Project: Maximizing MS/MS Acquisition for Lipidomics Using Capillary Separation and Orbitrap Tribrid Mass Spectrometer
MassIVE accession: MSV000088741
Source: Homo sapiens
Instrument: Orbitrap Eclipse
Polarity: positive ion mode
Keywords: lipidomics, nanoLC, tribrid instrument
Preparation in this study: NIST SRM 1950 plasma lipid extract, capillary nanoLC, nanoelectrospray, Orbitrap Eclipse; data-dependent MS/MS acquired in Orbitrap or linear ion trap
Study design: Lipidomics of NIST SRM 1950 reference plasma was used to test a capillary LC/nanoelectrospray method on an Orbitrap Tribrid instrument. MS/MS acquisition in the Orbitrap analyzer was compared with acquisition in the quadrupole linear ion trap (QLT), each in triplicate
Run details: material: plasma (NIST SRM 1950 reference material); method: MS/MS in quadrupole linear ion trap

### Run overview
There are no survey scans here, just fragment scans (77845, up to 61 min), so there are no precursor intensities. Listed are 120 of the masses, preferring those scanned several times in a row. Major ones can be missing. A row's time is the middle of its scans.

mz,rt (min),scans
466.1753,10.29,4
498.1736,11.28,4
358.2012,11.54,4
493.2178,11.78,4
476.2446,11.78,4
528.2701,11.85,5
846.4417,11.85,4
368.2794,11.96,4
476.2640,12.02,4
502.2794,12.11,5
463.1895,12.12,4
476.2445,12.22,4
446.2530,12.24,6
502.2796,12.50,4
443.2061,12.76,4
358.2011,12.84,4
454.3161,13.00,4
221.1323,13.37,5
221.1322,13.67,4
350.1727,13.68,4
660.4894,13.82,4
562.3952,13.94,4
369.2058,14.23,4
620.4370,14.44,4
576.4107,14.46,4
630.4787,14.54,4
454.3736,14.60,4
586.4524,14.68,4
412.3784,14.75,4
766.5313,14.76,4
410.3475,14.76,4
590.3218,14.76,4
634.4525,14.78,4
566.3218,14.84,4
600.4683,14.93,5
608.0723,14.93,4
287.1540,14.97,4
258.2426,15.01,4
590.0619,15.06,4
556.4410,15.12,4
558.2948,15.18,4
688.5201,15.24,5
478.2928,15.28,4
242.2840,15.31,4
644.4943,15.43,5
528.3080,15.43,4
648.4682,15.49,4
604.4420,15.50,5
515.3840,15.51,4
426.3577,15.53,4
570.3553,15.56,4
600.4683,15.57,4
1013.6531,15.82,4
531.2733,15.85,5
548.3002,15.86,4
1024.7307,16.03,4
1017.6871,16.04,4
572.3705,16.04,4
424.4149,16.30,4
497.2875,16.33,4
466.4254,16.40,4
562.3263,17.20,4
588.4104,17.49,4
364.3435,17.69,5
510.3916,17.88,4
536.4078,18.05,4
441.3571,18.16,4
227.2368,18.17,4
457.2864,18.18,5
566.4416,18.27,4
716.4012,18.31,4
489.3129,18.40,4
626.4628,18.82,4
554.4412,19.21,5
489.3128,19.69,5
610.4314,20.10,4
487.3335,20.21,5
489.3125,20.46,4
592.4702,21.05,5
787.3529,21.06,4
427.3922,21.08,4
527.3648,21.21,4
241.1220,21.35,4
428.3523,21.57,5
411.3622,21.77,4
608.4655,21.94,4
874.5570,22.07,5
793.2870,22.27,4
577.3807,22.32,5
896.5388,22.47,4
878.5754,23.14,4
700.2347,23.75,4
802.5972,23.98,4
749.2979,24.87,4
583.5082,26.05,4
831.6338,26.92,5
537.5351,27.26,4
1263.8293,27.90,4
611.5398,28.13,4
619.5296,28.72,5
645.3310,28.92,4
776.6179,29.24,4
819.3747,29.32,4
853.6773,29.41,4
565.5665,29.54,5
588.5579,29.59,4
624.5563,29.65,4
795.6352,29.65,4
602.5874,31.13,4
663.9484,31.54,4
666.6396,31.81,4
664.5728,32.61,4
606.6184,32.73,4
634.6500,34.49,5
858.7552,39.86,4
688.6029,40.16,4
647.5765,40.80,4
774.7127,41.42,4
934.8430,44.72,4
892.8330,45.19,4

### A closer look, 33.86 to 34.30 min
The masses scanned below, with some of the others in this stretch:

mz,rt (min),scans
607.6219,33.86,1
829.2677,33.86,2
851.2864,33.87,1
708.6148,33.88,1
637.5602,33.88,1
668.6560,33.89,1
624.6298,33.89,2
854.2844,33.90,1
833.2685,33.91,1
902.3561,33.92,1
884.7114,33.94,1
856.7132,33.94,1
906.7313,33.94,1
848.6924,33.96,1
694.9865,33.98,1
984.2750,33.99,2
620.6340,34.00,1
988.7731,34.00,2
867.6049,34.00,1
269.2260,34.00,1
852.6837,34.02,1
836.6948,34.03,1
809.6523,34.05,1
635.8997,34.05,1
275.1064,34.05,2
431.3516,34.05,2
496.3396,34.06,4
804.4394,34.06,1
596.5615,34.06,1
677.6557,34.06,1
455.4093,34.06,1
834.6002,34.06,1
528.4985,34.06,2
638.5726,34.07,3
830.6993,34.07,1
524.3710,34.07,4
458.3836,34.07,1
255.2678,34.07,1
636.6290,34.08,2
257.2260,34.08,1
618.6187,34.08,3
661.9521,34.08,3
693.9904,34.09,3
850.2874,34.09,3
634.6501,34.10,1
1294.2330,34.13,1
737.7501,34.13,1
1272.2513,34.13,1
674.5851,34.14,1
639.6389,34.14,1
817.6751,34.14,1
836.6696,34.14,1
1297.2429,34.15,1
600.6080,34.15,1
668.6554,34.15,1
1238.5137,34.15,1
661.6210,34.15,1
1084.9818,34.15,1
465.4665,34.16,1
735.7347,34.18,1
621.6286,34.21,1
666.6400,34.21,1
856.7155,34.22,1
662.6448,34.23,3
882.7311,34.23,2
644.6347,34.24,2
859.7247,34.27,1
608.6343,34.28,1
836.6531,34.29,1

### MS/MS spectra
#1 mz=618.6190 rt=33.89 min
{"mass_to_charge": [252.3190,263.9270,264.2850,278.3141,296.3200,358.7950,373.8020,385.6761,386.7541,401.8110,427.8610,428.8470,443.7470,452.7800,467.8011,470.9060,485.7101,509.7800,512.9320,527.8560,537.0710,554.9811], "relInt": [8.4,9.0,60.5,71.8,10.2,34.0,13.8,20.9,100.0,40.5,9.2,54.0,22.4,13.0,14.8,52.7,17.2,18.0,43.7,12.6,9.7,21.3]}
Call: Reads as inorganic or metal-containing ion.

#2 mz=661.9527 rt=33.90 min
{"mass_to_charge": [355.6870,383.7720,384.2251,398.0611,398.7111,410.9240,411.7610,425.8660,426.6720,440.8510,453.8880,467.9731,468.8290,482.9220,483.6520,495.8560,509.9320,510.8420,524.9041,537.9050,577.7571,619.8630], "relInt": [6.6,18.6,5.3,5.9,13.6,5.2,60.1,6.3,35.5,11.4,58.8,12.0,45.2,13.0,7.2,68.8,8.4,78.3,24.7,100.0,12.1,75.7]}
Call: Reads as inorganic or metal-containing ion.

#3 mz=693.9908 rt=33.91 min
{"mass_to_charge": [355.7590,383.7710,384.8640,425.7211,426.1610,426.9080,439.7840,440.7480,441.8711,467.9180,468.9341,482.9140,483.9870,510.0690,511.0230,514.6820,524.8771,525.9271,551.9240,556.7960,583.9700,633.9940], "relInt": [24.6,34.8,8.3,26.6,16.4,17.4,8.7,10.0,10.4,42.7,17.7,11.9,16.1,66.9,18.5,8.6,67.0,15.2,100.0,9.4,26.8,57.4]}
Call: Reads as inorganic or metal-containing ion.

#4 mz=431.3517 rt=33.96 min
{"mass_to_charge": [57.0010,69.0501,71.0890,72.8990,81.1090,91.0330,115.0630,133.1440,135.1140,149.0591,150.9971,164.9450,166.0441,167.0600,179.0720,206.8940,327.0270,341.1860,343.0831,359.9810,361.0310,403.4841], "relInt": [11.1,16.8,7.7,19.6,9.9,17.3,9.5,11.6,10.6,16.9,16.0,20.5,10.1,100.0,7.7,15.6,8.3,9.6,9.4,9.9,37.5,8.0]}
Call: Tentative composition C28H47O3+. This scan alone may not settle the call. Some main peaks are unassigned, so the spectrum may be mixed.

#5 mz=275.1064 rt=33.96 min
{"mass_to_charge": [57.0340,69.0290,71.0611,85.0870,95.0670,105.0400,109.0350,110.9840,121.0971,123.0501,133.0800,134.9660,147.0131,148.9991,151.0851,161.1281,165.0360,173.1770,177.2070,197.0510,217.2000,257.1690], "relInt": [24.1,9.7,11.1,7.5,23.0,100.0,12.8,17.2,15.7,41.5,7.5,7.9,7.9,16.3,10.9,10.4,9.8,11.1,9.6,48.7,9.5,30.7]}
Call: Unassigned.

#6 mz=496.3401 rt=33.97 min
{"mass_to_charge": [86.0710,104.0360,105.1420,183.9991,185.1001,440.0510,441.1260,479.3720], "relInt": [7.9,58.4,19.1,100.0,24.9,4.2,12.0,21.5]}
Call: The ion is C24H51NO7P+. This scan alone may not settle the call. Some main peaks are unassigned, so the spectrum may be mixed.

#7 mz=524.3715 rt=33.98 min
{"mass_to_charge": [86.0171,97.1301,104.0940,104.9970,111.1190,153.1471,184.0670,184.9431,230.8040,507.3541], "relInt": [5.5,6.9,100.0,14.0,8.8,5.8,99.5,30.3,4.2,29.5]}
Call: The ion is C26H55NO7P+. Some main peaks are unassigned, so the spectrum may be mixed.

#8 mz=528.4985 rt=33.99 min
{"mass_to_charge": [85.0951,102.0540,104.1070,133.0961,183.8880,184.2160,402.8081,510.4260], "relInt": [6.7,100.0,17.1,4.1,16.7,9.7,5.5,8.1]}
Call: Tentative composition C32H66NO4+.

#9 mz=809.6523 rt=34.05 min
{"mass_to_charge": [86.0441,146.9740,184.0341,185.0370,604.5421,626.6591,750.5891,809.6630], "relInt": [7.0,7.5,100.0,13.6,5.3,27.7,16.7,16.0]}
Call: Tentative composition C47H90N2O6P+. This scan alone may not settle the call. Some main peaks are unassigned, so the spectrum may be mixed.

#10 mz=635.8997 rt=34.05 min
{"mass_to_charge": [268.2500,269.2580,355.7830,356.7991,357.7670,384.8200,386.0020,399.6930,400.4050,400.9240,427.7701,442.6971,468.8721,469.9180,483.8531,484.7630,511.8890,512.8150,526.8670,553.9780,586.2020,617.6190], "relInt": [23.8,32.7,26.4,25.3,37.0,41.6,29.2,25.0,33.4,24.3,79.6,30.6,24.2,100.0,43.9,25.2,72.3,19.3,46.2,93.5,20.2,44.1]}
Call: Reads as inorganic or metal-containing ion.

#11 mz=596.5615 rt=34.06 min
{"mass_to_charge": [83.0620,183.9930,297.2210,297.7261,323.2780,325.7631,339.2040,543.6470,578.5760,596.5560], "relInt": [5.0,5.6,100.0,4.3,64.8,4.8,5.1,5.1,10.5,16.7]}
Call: Tentative composition C37H74NO4+.

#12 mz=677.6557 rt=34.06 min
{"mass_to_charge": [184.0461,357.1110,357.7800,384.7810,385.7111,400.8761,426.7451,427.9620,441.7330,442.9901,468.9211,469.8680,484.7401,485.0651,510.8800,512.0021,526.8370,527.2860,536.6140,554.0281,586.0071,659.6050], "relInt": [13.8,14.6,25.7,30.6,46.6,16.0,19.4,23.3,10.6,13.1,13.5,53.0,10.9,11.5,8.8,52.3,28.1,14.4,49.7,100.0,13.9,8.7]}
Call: Reads as inorganic or metal-containing ion.

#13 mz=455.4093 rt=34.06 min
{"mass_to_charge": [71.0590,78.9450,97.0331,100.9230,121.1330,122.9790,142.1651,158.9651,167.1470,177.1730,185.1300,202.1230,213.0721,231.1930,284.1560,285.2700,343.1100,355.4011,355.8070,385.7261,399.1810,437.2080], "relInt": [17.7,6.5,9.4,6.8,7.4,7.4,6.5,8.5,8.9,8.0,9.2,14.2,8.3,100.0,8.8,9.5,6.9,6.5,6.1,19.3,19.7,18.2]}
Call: Tentative composition C28H55O4+. This scan alone may not settle the call. Some main peaks are unassigned, so the spectrum may be mixed.

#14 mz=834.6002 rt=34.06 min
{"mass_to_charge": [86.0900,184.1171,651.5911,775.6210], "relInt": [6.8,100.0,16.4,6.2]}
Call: Tentative composition C48H85NO8P+. This scan alone may not settle the call. Some main peaks are unassigned, so the spectrum may be mixed.

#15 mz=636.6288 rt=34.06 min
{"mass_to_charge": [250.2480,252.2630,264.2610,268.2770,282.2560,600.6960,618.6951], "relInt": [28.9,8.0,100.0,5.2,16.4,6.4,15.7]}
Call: Tentative composition C41H82NO3+. Some main peaks are unassigned, so the spectrum may be mixed.

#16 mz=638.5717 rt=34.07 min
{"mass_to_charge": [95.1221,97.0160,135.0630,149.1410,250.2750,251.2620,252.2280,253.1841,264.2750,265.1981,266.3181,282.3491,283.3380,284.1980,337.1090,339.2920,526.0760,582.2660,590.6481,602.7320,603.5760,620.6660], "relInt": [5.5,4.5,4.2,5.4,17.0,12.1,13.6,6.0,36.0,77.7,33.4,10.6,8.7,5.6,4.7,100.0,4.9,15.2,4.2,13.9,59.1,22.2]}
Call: Tentative composition C39H76NO5+. Some main peaks are unassigned, so the spectrum may be mixed.

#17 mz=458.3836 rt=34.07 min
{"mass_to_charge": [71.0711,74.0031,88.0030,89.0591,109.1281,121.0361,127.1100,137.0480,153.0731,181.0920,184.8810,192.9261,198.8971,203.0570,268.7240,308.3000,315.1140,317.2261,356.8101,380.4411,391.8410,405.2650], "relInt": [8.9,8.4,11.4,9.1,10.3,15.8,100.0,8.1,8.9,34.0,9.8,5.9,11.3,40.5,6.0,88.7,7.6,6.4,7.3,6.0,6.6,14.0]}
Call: Unknown.

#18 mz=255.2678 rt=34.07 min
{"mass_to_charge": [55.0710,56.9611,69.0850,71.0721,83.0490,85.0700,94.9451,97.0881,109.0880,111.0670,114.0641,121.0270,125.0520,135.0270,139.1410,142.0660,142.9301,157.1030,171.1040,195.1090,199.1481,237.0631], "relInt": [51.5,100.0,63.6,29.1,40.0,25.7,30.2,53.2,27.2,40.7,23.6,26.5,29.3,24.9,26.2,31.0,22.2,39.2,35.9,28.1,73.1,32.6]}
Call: No annotation.

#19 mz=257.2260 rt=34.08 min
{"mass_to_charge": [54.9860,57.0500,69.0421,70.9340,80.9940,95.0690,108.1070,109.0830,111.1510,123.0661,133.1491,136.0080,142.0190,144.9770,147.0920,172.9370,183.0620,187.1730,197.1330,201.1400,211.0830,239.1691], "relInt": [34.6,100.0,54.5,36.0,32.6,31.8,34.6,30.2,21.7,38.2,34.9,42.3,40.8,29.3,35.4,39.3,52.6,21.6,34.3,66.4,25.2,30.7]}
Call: No confident match or formula.

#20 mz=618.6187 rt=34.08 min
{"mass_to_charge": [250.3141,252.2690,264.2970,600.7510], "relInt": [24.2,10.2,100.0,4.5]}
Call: Tentative composition C41H80NO2+. Some main peaks are unassigned, so the spectrum may be mixed.

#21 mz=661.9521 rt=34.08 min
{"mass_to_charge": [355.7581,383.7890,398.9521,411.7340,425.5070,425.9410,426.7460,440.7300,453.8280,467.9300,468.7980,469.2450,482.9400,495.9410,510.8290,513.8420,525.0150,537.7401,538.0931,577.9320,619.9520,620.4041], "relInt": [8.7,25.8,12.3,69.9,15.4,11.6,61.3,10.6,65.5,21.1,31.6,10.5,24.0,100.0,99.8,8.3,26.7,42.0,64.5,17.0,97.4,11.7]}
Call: Reads as inorganic or metal-containing ion.

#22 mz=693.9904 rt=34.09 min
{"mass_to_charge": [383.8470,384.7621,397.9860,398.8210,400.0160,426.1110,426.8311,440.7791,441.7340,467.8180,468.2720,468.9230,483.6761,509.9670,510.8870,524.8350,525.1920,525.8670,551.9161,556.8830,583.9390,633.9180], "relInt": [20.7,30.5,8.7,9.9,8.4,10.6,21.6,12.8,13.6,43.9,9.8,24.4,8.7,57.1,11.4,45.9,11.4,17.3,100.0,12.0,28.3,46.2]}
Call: Reads as inorganic or metal-containing ion.

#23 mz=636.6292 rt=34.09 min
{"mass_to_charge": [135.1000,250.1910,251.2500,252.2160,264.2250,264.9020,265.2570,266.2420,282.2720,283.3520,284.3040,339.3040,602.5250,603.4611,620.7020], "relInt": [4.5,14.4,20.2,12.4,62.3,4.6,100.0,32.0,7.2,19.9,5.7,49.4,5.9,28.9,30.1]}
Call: Tentative composition C41H82NO3+. Some main peaks are unassigned, so the spectrum may be mixed.

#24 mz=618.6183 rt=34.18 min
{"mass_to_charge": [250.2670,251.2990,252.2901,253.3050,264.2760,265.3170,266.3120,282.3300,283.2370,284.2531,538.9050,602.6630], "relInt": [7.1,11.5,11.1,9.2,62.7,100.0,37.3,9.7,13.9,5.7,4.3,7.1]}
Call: Tentative composition C41H80NO2+. This scan alone may not settle the call. Some main peaks are unassigned, so the spectrum may be mixed.

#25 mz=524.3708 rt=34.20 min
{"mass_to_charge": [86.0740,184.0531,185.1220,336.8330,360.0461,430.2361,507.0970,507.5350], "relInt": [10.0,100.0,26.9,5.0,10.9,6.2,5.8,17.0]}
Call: The ion is C26H55NO7P+. This scan alone may not settle the call.

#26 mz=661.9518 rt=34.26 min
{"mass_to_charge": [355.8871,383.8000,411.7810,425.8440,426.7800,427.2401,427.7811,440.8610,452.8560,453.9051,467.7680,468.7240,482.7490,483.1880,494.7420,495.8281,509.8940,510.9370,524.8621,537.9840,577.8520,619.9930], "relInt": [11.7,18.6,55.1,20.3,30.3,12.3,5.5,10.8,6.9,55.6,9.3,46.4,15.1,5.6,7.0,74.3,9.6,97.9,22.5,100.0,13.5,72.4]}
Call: Reads as inorganic or metal-containing ion.

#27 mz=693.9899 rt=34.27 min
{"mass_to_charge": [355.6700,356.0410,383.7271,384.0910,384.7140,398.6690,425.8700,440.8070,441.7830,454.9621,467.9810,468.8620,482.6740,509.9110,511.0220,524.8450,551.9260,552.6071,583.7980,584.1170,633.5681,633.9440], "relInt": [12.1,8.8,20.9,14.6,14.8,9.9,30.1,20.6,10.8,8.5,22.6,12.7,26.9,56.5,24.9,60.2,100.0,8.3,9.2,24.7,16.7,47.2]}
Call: Reads as inorganic or metal-containing ion.

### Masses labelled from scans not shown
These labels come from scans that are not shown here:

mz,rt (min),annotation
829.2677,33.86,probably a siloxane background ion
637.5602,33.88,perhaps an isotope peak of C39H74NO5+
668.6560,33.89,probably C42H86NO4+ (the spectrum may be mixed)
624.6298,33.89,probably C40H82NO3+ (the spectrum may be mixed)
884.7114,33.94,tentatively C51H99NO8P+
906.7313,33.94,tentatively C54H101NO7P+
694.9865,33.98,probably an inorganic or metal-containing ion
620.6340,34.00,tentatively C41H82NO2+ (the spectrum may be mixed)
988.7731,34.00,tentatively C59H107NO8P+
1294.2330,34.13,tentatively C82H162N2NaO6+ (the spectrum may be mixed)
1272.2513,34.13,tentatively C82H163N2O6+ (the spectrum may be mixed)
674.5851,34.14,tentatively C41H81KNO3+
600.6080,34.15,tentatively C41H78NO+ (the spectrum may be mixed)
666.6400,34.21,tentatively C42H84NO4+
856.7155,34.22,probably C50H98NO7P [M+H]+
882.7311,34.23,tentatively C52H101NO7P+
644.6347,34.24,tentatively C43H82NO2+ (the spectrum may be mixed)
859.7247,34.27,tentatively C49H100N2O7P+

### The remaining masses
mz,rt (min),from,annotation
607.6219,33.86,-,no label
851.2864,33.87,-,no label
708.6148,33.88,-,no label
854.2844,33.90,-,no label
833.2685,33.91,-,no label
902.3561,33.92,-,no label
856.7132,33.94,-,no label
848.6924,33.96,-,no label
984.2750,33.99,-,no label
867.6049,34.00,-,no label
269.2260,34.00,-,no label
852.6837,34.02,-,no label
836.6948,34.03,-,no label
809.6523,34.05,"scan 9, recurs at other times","tentatively C47H90N2O6P+ (the spectrum may be mixed) (perhaps background, or a peak's tail)"
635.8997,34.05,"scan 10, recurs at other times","probably an inorganic or metal-containing ion (perhaps background, or a peak's tail)"
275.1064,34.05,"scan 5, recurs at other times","no label (perhaps background, or a peak's tail)"
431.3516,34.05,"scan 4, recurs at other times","tentatively C28H47O3+ (the spectrum may be mixed) (perhaps background, or a peak's tail)"
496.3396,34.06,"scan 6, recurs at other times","probably C24H51NO7P+ (the spectrum may be mixed) (perhaps background, or a peak's tail)"
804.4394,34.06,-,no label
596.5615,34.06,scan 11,tentatively C37H74NO4+
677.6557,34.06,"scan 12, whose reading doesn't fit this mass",no label
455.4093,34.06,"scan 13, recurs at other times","tentatively C28H55O4+ (the spectrum may be mixed) (perhaps background, or a peak's tail)"
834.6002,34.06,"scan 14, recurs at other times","tentatively C48H85NO8P+ (the spectrum may be mixed) (perhaps background, or a peak's tail)"
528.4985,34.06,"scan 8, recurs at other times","tentatively C32H66NO4+ (perhaps background, or a peak's tail)"
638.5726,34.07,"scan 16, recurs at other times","tentatively C39H76NO5+ (the spectrum may be mixed) (perhaps background, or a peak's tail)"
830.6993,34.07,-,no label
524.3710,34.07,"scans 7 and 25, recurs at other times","probably C26H55NO7P+ (the spectrum may be mixed) (perhaps background, or a peak's tail)"
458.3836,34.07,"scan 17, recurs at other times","no label (perhaps background, or a peak's tail)"
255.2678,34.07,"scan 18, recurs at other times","no label (perhaps background, or a peak's tail)"
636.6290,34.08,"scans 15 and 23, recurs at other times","tentatively C41H82NO3+ (the spectrum may be mixed) (perhaps background, or a peak's tail)"
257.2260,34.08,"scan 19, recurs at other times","no label (perhaps background, or a peak's tail)"
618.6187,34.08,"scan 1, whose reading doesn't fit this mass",no label
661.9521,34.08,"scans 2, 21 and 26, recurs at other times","probably an inorganic or metal-containing ion (perhaps background, or a peak's tail)"
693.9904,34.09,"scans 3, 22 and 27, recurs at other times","probably an inorganic or metal-containing ion (perhaps background, or a peak's tail)"
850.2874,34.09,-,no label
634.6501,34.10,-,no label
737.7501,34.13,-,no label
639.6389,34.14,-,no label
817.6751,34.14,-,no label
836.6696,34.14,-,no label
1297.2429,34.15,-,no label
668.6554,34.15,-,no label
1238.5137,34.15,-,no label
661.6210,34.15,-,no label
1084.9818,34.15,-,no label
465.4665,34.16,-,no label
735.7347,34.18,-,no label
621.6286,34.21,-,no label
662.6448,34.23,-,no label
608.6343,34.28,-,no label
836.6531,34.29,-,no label